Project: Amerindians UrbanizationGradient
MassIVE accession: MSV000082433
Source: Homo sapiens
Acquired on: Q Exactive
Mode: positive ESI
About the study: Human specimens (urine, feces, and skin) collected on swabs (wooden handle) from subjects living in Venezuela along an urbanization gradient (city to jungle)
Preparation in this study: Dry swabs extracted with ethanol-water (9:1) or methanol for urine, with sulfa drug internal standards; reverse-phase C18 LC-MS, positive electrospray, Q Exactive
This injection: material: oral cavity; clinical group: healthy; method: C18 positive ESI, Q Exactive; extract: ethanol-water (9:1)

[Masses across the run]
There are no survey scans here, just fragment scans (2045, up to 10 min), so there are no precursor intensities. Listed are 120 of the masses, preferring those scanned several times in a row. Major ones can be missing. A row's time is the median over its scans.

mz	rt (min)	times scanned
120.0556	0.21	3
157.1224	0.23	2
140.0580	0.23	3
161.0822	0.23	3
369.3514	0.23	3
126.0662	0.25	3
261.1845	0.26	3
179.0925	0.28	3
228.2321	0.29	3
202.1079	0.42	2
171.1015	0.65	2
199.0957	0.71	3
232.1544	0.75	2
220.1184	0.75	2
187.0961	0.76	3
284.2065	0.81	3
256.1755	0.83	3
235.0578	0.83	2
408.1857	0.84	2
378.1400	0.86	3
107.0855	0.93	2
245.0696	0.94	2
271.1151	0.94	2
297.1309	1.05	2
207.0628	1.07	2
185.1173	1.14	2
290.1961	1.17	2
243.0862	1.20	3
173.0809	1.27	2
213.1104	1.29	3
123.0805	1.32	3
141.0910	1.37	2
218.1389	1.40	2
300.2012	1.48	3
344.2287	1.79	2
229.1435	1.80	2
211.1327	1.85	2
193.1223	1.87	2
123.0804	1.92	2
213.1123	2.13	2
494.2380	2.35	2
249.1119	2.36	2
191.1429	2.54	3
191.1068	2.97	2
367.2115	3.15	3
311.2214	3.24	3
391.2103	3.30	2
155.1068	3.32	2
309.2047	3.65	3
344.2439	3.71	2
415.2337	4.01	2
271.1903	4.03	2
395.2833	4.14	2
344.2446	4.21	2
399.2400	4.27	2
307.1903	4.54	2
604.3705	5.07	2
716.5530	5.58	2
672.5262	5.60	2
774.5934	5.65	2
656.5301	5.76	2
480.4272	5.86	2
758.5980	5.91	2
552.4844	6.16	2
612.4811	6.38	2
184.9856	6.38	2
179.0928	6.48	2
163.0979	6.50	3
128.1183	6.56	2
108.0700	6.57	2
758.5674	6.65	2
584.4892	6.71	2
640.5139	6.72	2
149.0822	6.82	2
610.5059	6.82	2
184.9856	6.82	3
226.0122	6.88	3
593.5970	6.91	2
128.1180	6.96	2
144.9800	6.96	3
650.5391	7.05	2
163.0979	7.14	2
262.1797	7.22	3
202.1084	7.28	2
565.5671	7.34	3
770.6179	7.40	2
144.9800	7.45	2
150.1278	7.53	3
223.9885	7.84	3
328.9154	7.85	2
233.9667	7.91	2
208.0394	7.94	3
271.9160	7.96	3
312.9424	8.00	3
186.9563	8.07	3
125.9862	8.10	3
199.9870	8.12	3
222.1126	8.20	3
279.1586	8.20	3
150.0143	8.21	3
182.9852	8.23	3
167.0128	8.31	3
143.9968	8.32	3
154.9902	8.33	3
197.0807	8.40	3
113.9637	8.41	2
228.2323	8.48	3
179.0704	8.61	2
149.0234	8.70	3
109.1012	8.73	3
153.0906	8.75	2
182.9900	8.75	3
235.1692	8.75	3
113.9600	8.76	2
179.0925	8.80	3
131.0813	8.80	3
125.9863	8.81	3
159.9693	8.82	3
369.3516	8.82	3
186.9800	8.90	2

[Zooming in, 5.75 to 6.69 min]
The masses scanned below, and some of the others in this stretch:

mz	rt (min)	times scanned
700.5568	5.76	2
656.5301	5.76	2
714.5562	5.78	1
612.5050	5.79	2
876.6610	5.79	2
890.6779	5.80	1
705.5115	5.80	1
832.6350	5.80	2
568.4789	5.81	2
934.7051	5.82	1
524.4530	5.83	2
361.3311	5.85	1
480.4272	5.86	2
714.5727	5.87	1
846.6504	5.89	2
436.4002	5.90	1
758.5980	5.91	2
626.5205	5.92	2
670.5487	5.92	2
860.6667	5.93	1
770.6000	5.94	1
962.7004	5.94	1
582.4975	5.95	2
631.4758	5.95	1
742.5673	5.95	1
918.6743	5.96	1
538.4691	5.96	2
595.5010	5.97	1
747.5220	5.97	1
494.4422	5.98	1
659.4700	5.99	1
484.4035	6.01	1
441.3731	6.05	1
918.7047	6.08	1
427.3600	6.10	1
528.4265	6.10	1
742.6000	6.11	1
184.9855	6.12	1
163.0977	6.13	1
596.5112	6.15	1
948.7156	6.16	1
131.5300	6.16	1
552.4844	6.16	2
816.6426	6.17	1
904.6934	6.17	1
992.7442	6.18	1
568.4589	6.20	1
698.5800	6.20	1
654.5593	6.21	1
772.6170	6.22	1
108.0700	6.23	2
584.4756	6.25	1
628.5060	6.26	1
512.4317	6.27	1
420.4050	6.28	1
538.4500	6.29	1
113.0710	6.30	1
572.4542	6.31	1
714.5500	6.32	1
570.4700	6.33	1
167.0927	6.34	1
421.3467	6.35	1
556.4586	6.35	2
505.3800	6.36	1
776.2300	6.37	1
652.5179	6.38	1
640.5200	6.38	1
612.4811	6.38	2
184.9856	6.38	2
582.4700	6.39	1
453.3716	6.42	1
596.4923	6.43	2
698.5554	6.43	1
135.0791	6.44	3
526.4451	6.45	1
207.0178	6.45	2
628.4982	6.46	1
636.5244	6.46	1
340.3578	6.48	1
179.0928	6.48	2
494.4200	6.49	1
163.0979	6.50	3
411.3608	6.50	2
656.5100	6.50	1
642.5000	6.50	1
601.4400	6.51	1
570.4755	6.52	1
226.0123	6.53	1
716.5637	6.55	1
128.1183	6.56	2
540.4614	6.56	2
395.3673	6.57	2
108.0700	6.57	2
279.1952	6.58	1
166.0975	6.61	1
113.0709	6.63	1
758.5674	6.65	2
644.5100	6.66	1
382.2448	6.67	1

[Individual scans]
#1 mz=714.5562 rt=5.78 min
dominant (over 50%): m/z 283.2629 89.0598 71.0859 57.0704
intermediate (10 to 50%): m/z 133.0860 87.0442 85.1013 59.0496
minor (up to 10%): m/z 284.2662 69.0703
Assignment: By mass alone: 89.0598 C4H9O2+, 87.0442 C4H7O2+, 85.1013 C6H13+, 71.0859 C5H11+, 69.0703 C5H9+, 59.0496 C3H7O+, 57.0704 C4H9+. No formula scored well. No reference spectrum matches.

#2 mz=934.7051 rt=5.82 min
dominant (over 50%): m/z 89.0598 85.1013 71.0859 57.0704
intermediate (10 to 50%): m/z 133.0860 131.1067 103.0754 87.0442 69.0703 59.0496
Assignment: C47H100NO16+; most likely C47H96O16 as [M+NH4]+. No structure assigned.
Fragment ions:
- 133.0860 C6H13O3+
- 131.1067 C7H15O2+
- 103.0754 C5H11O2+
- 89.0598 C4H9O2+
- 87.0442 C4H7O2+
- 85.1013 C6H13+
- 71.0859 C5H11+
- 69.0703 C5H9+
- 59.0496 C3H7O+
- 57.0704 C4H9+

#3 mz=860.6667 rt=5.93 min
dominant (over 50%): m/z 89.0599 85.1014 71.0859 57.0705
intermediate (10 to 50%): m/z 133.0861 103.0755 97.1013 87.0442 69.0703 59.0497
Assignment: C44H94NO14+; most likely C44H90O14 as [M+NH4]+. No structure assigned.
Fragment ions:
- 133.0861 C6H13O3+
- 103.0755 C5H11O2+
- 97.1013 C7H13+
- 89.0599 C4H9O2+
- 87.0442 C4H7O2+
- 85.1014 C6H13+
- 71.0859 C5H11+
- 69.0703 C5H9+
- 59.0497 C3H7O+
- 57.0705 C4H9+

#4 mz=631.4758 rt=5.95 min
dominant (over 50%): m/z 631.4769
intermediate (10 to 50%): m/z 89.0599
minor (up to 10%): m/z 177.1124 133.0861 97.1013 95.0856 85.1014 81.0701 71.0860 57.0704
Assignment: By mass alone: 97.1013 C7H13+, 95.0856 C7H11+, 89.0599 C4H9O2+, 85.1014 C6H13+, 81.0701 C6H9+, 71.0860 C5H11+, 57.0704 C4H9+. Ranked ion formulas (unconfirmed): C35H67O9+, score 0.22. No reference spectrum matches.

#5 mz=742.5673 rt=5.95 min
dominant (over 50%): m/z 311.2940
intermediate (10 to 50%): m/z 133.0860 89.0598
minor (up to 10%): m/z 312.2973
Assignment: [M+NH4]+ of C38H76O12; a weak lead is CCCCCCCCCCCCCCCCCC(=O)OCCOCCOCCOCCOCCOCCOCCOCCOCCOCCO or something close to it.
Fragment ions:
- 311.2940 C20H39O2+
- 133.0860 C6H13O3+
- 89.0598 C4H9O2+

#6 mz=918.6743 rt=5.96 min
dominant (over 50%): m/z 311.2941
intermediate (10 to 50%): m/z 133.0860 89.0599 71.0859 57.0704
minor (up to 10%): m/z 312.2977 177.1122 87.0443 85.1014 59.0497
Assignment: [M+NH4]+ of C46H92O16; a weak lead is CCCCCCCCCCCCCCCCCC(=O)OCCOCCOCCOCCOCCOCCOCCOCCOCCOCCOCCOCCOCCOCCO or something close to it.
Fragment ions:
- 311.2941 C20H39O2+
- 177.1122 C8H17O4+
- 133.0860 C6H13O3+
- 89.0599 C4H9O2+
- 87.0443 C4H7O2+
- 85.1014 C6H13+
- 71.0859 C5H11+
- 57.0704 C4H9+

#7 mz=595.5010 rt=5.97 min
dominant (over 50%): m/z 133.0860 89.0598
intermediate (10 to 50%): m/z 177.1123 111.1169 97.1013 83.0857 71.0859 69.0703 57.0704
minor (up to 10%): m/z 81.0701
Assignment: Ion formula probably C32H68NO8+. What was isolated is the M+1 isotope of that ion.

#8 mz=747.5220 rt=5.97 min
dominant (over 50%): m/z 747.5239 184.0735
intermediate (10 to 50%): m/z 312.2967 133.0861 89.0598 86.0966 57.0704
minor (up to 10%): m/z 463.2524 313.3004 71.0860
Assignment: Elutes with scan 5, and together they fit one molecule, C38H76O12, as [M+NH4]+ there and [M+Na]+ here. From this scan alone: By mass alone: 133.0861 C6H13O3+, 89.0598 C4H9O2+, 86.0966 C5H12N+, 71.0860 C5H11+, 57.0704 C4H9+. No formula scored well. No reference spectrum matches.

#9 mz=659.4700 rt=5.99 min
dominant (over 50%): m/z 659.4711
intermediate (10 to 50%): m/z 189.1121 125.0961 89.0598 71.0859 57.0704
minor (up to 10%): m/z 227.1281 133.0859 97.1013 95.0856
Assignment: By mass alone: 97.1013 C7H13+, 95.0856 C7H11+, 89.0598 C4H9O2+, 71.0859 C5H11+, 57.0704 C4H9+. Ranked ion formulas (unconfirmed): C36H67O10+, score 0.22. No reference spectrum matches.

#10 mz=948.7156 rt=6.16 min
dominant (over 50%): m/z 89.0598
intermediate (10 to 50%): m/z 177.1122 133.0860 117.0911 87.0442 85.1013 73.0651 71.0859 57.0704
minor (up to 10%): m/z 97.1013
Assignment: C48H102NO16+; most likely C48H98O16 as [M+NH4]+. No structure assigned.
Chance of each structure for C48H98O16 [M+NH4]+:
- CCCCCCCCCCCCCCCCCCOCCOCCOCCOCCOCCOCCOCCOCCOCCOCCOCCOCCOCCOCCOCCO, p=0.48
- none of these, p=0.52
Fragment ions:
- 177.1122 C8H17O4+
- 133.0860 C6H13O3+
- 117.0911 C6H13O2+
- 97.1013 C7H13+
- 89.0598 C4H9O2+
- 87.0442 C4H7O2+
- 85.1013 C6H13+
- 73.0651 C4H9O+
- 71.0859 C5H11+
- 57.0704 C4H9+

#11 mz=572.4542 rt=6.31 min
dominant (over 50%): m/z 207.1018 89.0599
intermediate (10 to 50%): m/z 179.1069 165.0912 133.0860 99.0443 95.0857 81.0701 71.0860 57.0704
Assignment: Ion formula probably C32H62NO7+.
Fragment ions:
- 207.1018 C12H15O3+
- 179.1069 C11H15O2+
- 165.0912 C10H13O2+
- 99.0443 C5H7O2+
- 95.0857 C7H11+
- 81.0701 C6H9+
- 71.0860 C5H11+
- 57.0704 C4H9+

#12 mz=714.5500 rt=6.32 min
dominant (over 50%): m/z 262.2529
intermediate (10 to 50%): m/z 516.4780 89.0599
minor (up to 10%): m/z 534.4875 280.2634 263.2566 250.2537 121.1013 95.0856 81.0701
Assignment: A weak lead: HexCer 34:2;O3, C40H75NO9, [M+H]+.
Fragment ions:
- 534.4875 C34H64NO3+
- 516.4780 C34H62NO2+
- 280.2634 C18H34NO+
- 262.2529 C18H32N+
- 250.2537 C17H32N+
- 95.0856 C7H11+
- 81.0701 C6H9+

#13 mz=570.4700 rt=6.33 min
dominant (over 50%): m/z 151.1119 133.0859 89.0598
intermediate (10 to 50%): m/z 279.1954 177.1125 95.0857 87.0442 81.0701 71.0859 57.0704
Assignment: By mass alone: 95.0857 C7H11+, 89.0598 C4H9O2+, 87.0442 C4H7O2+, 81.0701 C6H9+, 71.0859 C5H11+, 57.0704 C4H9+. No formula scored well. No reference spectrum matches.

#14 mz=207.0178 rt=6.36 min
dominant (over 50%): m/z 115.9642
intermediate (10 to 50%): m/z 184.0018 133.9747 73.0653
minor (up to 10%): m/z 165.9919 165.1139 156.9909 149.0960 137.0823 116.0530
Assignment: Reads as inorganic or metal-containing ion. A better scan would help confirm this.

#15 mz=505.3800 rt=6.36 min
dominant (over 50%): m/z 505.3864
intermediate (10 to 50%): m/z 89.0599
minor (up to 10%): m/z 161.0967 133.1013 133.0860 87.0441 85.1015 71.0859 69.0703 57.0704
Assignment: By mass alone: 133.1013 C10H13+, 89.0599 C4H9O2+, 87.0441 C4H7O2+, 85.1015 C6H13+, 71.0859 C5H11+, 69.0703 C5H9+, 57.0704 C4H9+. No formula scored well. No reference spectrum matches.

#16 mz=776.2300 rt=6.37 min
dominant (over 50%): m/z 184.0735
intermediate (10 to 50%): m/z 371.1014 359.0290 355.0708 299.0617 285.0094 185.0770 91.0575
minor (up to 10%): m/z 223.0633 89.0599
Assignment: Reads as siloxane background ion.

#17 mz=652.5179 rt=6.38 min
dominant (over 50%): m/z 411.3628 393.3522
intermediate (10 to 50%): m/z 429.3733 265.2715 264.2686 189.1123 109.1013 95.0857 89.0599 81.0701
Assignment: Ion formula probably C38H70NO7+. A better scan would help confirm this.
Fragment ions:
- 429.3733 C29H49O2+
- 264.2686 C18H34N+
- 189.1123 C9H17O4+
- 109.1013 C8H13+
- 95.0857 C7H11+
- 81.0701 C6H9+

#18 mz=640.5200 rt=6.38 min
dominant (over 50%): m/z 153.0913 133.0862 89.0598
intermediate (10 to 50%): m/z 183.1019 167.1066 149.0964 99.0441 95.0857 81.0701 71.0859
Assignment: By mass alone: 149.0964 C10H13O+, 133.0862 C6H13O3+, 95.0857 C7H11+, 89.0598 C4H9O2+, 81.0701 C6H9+, 71.0859 C5H11+. No formula scored well. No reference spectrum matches.

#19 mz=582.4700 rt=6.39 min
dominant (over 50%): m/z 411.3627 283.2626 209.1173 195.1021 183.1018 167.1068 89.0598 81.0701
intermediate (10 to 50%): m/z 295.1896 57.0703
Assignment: By mass alone: 89.0598 C4H9O2+, 81.0701 C6H9+, 57.0703 C4H9+. No formula scored well. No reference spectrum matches.

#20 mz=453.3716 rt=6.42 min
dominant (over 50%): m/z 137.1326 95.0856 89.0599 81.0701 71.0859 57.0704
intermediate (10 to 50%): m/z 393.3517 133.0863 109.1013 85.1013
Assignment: Ion formula probably C31H49O2+.
Fragment ions:
- 393.3517 C29H45+
- 137.1326 C10H17+
- 109.1013 C8H13+
- 95.0856 C7H11+
- 85.1013 C6H13+
- 81.0701 C6H9+
- 71.0859 C5H11+
- 57.0704 C4H9+

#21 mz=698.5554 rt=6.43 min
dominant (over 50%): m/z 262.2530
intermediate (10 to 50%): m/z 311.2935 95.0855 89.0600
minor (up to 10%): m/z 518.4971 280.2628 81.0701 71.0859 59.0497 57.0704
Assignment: A weak lead: HexCer 34:2;O2, C40H75NO8, [M+H]+.
Fragment ions:
- 311.2935 C20H39O2+
- 280.2628 C18H34NO+
- 262.2530 C18H32N+
- 95.0855 C7H11+
- 81.0701 C6H9+
- 71.0859 C5H11+
- 59.0497 C3H7O+
- 57.0704 C4H9+

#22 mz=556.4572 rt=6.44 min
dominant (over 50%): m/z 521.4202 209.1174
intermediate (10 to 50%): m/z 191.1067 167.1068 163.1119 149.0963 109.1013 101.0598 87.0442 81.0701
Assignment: C32H62NO6+; most likely C32H58O6 as [M+NH4]+. No structure assigned.
Fragment ions:
- 521.4202 C32H57O5+
- 209.1174 C12H17O3+
- 191.1067 C12H15O2+
- 167.1068 C10H15O2+
- 163.1119 C11H15O+
- 149.0963 C10H13O+
- 109.1013 C8H13+
- 101.0598 C5H9O2+
- 87.0442 C4H7O2+
- 81.0701 C6H9+

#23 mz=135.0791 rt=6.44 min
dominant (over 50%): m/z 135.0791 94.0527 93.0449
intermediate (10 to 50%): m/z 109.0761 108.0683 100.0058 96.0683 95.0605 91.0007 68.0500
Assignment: Mass differences fit HCN to 108.0683. By mass alone: 95.0605 C5H7N2+, 93.0449 C5H5N2+, 68.0500 C4H6N+. No formula scored well. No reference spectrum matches.

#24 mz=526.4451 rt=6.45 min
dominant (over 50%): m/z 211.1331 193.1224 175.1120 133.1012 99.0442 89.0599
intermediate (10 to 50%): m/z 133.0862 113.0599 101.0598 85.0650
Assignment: By mass alone: 133.1012 C10H13+, 133.0862 C6H13O3+, 113.0599 C6H9O2+, 89.0599 C4H9O2+, 85.0650 C5H9O+. No formula scored well. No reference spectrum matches.

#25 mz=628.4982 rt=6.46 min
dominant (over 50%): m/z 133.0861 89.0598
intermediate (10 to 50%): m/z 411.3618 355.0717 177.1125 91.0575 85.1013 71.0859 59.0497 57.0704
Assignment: C32H70NO10+; most likely C32H66O10 as [M+NH4]+. No structure assigned.
Fragment ions:
- 177.1125 C8H17O4+
- 133.0861 C6H13O3+
- 89.0598 C4H9O2+
- 85.1013 C6H13+
- 71.0859 C5H11+
- 59.0497 C3H7O+
- 57.0704 C4H9+

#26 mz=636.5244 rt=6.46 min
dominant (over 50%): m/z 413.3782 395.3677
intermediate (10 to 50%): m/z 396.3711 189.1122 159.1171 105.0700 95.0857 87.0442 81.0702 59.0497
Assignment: Ion formula probably C38H70NO6+.
Fragment ions:
- 413.3782 C29H49O+
- 189.1122 C9H17O4+
- 159.1171 C12H15+
- 105.0700 C8H9+
- 95.0857 C7H11+
- 87.0442 C4H7O2+
- 81.0702 C6H9+
- 59.0497 C3H7O+

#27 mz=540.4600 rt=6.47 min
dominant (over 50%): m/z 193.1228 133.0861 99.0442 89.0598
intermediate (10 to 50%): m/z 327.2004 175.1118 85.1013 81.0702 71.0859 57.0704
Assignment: By mass alone: 133.0861 C6H13O3+, 89.0598 C4H9O2+, 85.1013 C6H13+, 81.0702 C6H9+, 71.0859 C5H11+, 57.0704 C4H9+. No formula scored well. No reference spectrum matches.

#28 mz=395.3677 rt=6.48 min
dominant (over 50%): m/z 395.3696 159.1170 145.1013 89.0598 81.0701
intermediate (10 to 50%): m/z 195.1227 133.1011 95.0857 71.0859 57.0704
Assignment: Ion formula probably C29H47+.
Fragment ions:
- 395.3696 C29H47+ precursor
- 159.1170 C12H15+
- 145.1013 C11H13+
- 133.1011 C10H13+
- 95.0857 C7H11+
- 81.0701 C6H9+
- 71.0859 C5H11+
- 57.0704 C4H9+

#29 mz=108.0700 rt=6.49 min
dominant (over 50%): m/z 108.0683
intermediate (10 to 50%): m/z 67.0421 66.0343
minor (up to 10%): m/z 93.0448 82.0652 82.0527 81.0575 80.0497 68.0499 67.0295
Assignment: By mass alone: 93.0448 C5H5N2+, 80.0497 C5H6N+, 68.0499 C4H6N+, 67.0295 C3H3N2+, 66.0343 C4H4N+. No formula scored well. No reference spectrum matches.

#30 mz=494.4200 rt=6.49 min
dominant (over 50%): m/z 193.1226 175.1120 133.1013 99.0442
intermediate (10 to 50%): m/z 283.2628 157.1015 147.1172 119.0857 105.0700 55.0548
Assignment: C30H56NO4+; most likely C30H52O4 as [M+NH4]+. No structure assigned.
Fragment ions:
- 283.2628 C18H35O2+
- 193.1226 C12H17O2+
- 175.1120 C12H15O+
- 157.1015 C12H13+
- 147.1172 C11H15+
- 133.1013 C10H13+
- 119.0857 C9H11+
- 105.0700 C8H9+
- 99.0442 C5H7O2+
- 55.0548 C4H7+

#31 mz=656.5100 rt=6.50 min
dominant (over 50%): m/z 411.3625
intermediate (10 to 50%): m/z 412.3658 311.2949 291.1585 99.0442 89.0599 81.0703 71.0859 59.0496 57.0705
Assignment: Composition C37H70NO8+; not identified further. A better scan would help confirm this.
Fragment ions:
- 311.2949 C20H39O2+
- 291.1585 C17H23O4+
- 99.0442 C5H7O2+
- 81.0703 C6H9+
- 71.0859 C5H11+
- 59.0496 C3H7O+
- 57.0705 C4H9+

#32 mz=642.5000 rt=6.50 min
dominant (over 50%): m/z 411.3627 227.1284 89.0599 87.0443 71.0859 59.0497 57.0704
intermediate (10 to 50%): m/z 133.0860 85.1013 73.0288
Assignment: By mass alone: 89.0599 C4H9O2+, 87.0443 C4H7O2+, 85.1013 C6H13+, 73.0288 C3H5O2+, 71.0859 C5H11+, 59.0497 C3H7O+, 57.0704 C4H9+. No formula scored well. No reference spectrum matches.

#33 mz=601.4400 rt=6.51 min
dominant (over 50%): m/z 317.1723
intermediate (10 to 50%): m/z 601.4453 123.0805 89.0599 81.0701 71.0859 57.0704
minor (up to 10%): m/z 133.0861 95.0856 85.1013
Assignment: C35H62NaO6+; most likely C35H62O6 as [M+Na]+. No structure assigned. This ion alone may not settle the call.
Fragment ions:
- 601.4453 C35H62NaO6+ precursor
- 317.1723 C17H26NaO4+
- 95.0856 C7H11+
- 85.1013 C6H13+
- 81.0701 C6H9+
- 71.0859 C5H11+
- 57.0704 C4H9+

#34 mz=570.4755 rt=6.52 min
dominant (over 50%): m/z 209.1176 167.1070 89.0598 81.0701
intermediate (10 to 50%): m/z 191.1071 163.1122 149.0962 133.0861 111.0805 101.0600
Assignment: Ion formula probably C33H64NO6+. This ion alone may not settle the call.
Fragment ions:
- 209.1176 C12H17O3+
- 191.1071 C12H15O2+
- 167.1070 C10H15O2+
- 163.1122 C11H15O+
- 149.0962 C10H13O+
- 111.0805 C7H11O+
- 101.0600 C5H9O2+
- 81.0701 C6H9+

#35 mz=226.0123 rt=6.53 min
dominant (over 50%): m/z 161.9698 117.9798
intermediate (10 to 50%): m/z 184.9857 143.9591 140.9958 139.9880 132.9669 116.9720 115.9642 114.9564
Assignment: Reads as inorganic or metal-containing ion.

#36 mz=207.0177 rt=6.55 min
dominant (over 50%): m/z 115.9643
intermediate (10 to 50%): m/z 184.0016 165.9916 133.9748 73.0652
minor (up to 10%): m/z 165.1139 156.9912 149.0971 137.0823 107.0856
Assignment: Reads as inorganic or metal-containing ion. A better scan would help confirm this.

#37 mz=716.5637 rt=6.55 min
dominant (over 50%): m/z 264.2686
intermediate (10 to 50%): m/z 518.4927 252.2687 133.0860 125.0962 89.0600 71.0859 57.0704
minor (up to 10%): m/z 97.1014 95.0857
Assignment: A weak lead: HexCer 34:1;O3, C40H77NO9, [M+H]+. A better scan would help confirm this.
Fragment ions:
- 518.4927 C34H64NO2+
- 264.2686 C18H34N+
- 252.2687 C17H34N+
- 97.1014 C7H13+
- 95.0857 C7H11+
- 71.0859 C5H11+
- 57.0704 C4H9+

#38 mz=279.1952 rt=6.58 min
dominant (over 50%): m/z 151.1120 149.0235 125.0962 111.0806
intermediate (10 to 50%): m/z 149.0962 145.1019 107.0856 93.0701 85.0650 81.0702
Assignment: Composition C17H27O3+; not identified further.
Fragment ions:
- 151.1120 C10H15O+
- 149.0962 C10H13O+
- 145.1019 C11H13+
- 111.0806 C7H11O+
- 107.0856 C8H11+
- 93.0701 C7H9+
- 85.0650 C5H9O+
- 81.0702 C6H9+

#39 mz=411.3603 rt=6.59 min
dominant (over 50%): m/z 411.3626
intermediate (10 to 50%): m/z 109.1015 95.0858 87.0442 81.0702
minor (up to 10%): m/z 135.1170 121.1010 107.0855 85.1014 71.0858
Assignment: C29H47O+; most likely C29H46O as [M+H]+. No structure assigned. Class: Steroids and steroid derivatives.
Chance of each structure:
- Stigmasta-3,5-dien-7-one, CCC(CCC(C)C1CCC2C3C(=O)C=C4C=CCCC4(C)C3CCC12C)C(C)C as [M+H]+, p=0.32
- CCC(CCC(C)C1CCC2C3C(=O)C=C4CC(O)CCC4(C)C3CCC12C)C(C)C as [M+H-H2O]+, p=0.06
- Stigmasta-4,6-dien-3-one, CCC(CCC(C)C1CCC2C3C=CC4=CC(=O)CCC4(C)C3CCC12C)C(C)C as [M+H]+, p=0.04
- none of these, p=0.58
Fragment ions:
- 411.3626 C29H47O+ precursor
- 135.1170 C10H15+
- 109.1015 C8H13+
- 107.0855 C8H11+
- 95.0858 C7H11+
- 85.1014 C6H13+
- 81.0702 C6H9+
- 71.0858 C5H11+

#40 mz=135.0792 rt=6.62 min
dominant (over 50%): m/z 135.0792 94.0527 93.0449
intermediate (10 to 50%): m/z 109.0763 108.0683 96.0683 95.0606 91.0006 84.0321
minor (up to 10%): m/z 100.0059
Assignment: Mass differences fit HCN to 108.0683. By mass alone: 95.0606 C5H7N2+, 93.0449 C5H5N2+. No formula scored well. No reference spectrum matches.

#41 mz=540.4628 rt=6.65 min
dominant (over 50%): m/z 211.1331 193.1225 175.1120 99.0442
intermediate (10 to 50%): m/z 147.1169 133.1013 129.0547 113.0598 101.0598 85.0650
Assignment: Ion formula probably C32H62NO5+.
Fragment ions:
- 211.1331 C12H19O3+
- 193.1225 C12H17O2+
- 175.1120 C12H15O+
- 147.1169 C11H15+
- 133.1013 C10H13+
- 129.0547 C6H9O3+
- 113.0598 C6H9O2+
- 101.0598 C5H9O2+
- 99.0442 C5H7O2+
- 85.0650 C5H9O+

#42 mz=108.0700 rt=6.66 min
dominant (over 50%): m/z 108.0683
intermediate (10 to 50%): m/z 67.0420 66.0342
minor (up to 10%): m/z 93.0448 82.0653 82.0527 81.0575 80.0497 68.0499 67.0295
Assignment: By mass alone: 93.0448 C5H5N2+, 80.0497 C5H6N+, 68.0499 C4H6N+, 67.0295 C3H3N2+, 66.0342 C4H4N+. No formula scored well. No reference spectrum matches.

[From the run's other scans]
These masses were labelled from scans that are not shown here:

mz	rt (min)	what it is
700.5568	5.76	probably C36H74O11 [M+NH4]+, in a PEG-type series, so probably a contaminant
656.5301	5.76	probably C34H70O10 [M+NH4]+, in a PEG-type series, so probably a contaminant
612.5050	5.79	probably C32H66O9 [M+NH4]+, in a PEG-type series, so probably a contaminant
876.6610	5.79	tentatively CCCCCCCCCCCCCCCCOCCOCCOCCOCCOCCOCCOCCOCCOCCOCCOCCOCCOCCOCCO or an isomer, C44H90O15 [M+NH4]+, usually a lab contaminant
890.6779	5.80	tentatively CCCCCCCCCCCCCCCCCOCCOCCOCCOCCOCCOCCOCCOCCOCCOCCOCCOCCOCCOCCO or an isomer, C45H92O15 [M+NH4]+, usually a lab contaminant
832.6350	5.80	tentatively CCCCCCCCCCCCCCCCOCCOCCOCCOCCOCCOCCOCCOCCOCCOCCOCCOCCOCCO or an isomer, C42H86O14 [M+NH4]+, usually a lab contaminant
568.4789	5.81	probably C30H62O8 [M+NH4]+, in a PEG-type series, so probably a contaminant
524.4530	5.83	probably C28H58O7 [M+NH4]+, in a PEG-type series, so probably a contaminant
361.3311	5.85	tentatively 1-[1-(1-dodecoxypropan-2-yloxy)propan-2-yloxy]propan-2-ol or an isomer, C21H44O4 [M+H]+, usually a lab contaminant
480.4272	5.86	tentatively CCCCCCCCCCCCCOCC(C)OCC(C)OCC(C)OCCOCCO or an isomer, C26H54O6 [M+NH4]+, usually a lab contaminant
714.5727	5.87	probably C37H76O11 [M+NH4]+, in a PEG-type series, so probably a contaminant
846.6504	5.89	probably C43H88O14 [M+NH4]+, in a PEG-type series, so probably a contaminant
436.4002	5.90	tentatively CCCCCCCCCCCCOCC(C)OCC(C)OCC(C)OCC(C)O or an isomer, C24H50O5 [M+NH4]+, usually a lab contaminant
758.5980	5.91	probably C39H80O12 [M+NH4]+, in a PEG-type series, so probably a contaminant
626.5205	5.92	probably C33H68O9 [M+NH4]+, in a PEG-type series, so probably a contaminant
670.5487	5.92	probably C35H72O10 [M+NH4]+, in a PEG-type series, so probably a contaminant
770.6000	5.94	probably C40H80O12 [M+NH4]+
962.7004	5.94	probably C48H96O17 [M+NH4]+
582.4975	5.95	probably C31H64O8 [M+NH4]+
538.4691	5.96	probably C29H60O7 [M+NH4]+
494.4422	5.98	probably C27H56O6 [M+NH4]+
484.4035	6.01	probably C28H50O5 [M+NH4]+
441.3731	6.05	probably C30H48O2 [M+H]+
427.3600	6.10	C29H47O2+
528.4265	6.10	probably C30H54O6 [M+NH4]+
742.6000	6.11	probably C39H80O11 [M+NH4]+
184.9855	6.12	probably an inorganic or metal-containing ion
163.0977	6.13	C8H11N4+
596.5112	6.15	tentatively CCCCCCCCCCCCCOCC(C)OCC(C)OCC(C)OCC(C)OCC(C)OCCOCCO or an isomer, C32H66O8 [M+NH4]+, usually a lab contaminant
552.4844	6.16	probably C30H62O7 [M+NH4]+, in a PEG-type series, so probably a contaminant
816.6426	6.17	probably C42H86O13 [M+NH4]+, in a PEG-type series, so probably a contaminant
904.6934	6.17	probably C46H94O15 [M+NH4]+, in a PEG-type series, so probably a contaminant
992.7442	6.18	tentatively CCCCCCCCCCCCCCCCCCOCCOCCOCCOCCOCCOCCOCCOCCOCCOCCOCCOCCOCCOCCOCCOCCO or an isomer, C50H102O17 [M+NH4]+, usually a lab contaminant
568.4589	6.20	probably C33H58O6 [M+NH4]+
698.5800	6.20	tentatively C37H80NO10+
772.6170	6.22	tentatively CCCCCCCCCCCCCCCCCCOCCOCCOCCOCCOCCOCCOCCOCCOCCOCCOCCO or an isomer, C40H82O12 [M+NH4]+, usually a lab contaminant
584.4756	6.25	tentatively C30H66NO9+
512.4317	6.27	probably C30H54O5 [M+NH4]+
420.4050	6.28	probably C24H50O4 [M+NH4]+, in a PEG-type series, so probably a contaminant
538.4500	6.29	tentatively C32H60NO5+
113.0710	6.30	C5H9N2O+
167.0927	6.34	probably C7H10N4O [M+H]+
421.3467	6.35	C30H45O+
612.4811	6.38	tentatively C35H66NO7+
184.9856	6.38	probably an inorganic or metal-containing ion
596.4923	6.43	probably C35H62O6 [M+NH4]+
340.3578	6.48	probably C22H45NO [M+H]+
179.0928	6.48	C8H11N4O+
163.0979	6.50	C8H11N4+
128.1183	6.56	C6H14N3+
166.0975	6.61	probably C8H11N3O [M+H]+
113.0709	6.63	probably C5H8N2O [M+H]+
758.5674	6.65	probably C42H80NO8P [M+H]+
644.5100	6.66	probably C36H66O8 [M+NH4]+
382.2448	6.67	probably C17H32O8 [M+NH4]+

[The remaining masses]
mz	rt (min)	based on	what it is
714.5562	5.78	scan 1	unknown
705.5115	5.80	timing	probably [M+Na]+ of the molecule that gives 700.5568 (C36H74O11), in a PEG-type series, so probably a contaminant
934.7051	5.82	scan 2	probably C47H96O16 [M+NH4]+, in a PEG-type series, so probably a contaminant
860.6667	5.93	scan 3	probably C44H90O14 [M+NH4]+, in a PEG-type series, so probably a contaminant
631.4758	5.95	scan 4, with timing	probably [M+Na]+ of the molecule that gives 626.5205 (C33H68O9), in a PEG-type series, so probably a contaminant
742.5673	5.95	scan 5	tentatively CCCCCCCCCCCCCCCCCC(=O)OCCOCCOCCOCCOCCOCCOCCOCCOCCOCCO or an isomer, C38H76O12 [M+NH4]+, usually a lab contaminant
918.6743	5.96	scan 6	tentatively CCCCCCCCCCCCCCCCCC(=O)OCCOCCOCCOCCOCCOCCOCCOCCOCCOCCOCCOCCOCCOCCO or an isomer, C46H92O16 [M+NH4]+, usually a lab contaminant
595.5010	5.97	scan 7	perhaps an isotope peak of C32H68NO8+
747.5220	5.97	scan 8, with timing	probably [M+Na]+ of the molecule that gives 742.5673 (C38H76O12), usually a lab contaminant
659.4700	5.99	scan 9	unknown
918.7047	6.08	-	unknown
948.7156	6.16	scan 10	probably C48H98O16 [M+NH4]+, in a PEG-type series, so probably a contaminant
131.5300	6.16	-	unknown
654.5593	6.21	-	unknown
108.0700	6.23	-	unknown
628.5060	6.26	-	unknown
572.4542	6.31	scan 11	tentatively C32H62NO7+
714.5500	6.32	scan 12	tentatively HexCer 34:2;O3, C40H75NO9 [M+H]+
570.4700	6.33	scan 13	unknown
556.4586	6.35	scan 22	probably C32H58O6 [M+NH4]+
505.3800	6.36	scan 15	unknown
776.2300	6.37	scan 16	probably a siloxane background ion
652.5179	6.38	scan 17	tentatively C38H70NO7+
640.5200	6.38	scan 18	unknown
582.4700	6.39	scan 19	unknown
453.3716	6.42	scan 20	tentatively C31H49O2+
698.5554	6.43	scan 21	tentatively HexCer 34:2;O2, C40H75NO8 [M+H]+
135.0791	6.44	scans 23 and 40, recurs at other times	unknown (perhaps background, or a peak's tail)
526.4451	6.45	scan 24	unknown
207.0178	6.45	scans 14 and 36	probably an inorganic or metal-containing ion
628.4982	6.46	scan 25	probably C32H66O10 [M+NH4]+
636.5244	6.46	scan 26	tentatively C38H70NO6+
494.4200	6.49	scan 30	probably C30H52O4 [M+NH4]+
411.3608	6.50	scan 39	probably C29H46O [M+H]+
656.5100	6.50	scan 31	probably C37H70NO8+
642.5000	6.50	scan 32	unknown
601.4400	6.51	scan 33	probably C35H62O6 [M+Na]+
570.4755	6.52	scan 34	tentatively C33H64NO6+
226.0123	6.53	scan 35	probably an inorganic or metal-containing ion
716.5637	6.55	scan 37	tentatively HexCer 34:1;O3, C40H77NO9 [M+H]+
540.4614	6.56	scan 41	tentatively C32H62NO5+
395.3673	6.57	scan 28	tentatively C29H47+
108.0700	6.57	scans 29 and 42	unknown
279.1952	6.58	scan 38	C17H27O3+

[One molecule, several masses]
- At 5.76 min, 2 masses probably come from one molecule, C36H74O11, in a PEG-type series, so probably a contaminant: 700.5568 [M+NH4]+ and 705.5115 [M+Na]+.
- At 5.92 min, 2 masses probably come from one molecule, C33H68O9, in a PEG-type series, so probably a contaminant: 626.5205 [M+NH4]+ and 631.4758 [M+Na]+.
- At 5.95 min, 2 masses probably come from one molecule, tentatively CCCCCCCCCCCCCCCCCC(=O)OCCOCCOCCOCCOCCOCCOCCOCCOCCOCCO or an isomer (C38H76O12), usually a lab contaminant: 742.5673 [M+NH4]+ and 747.5220 [M+Na]+.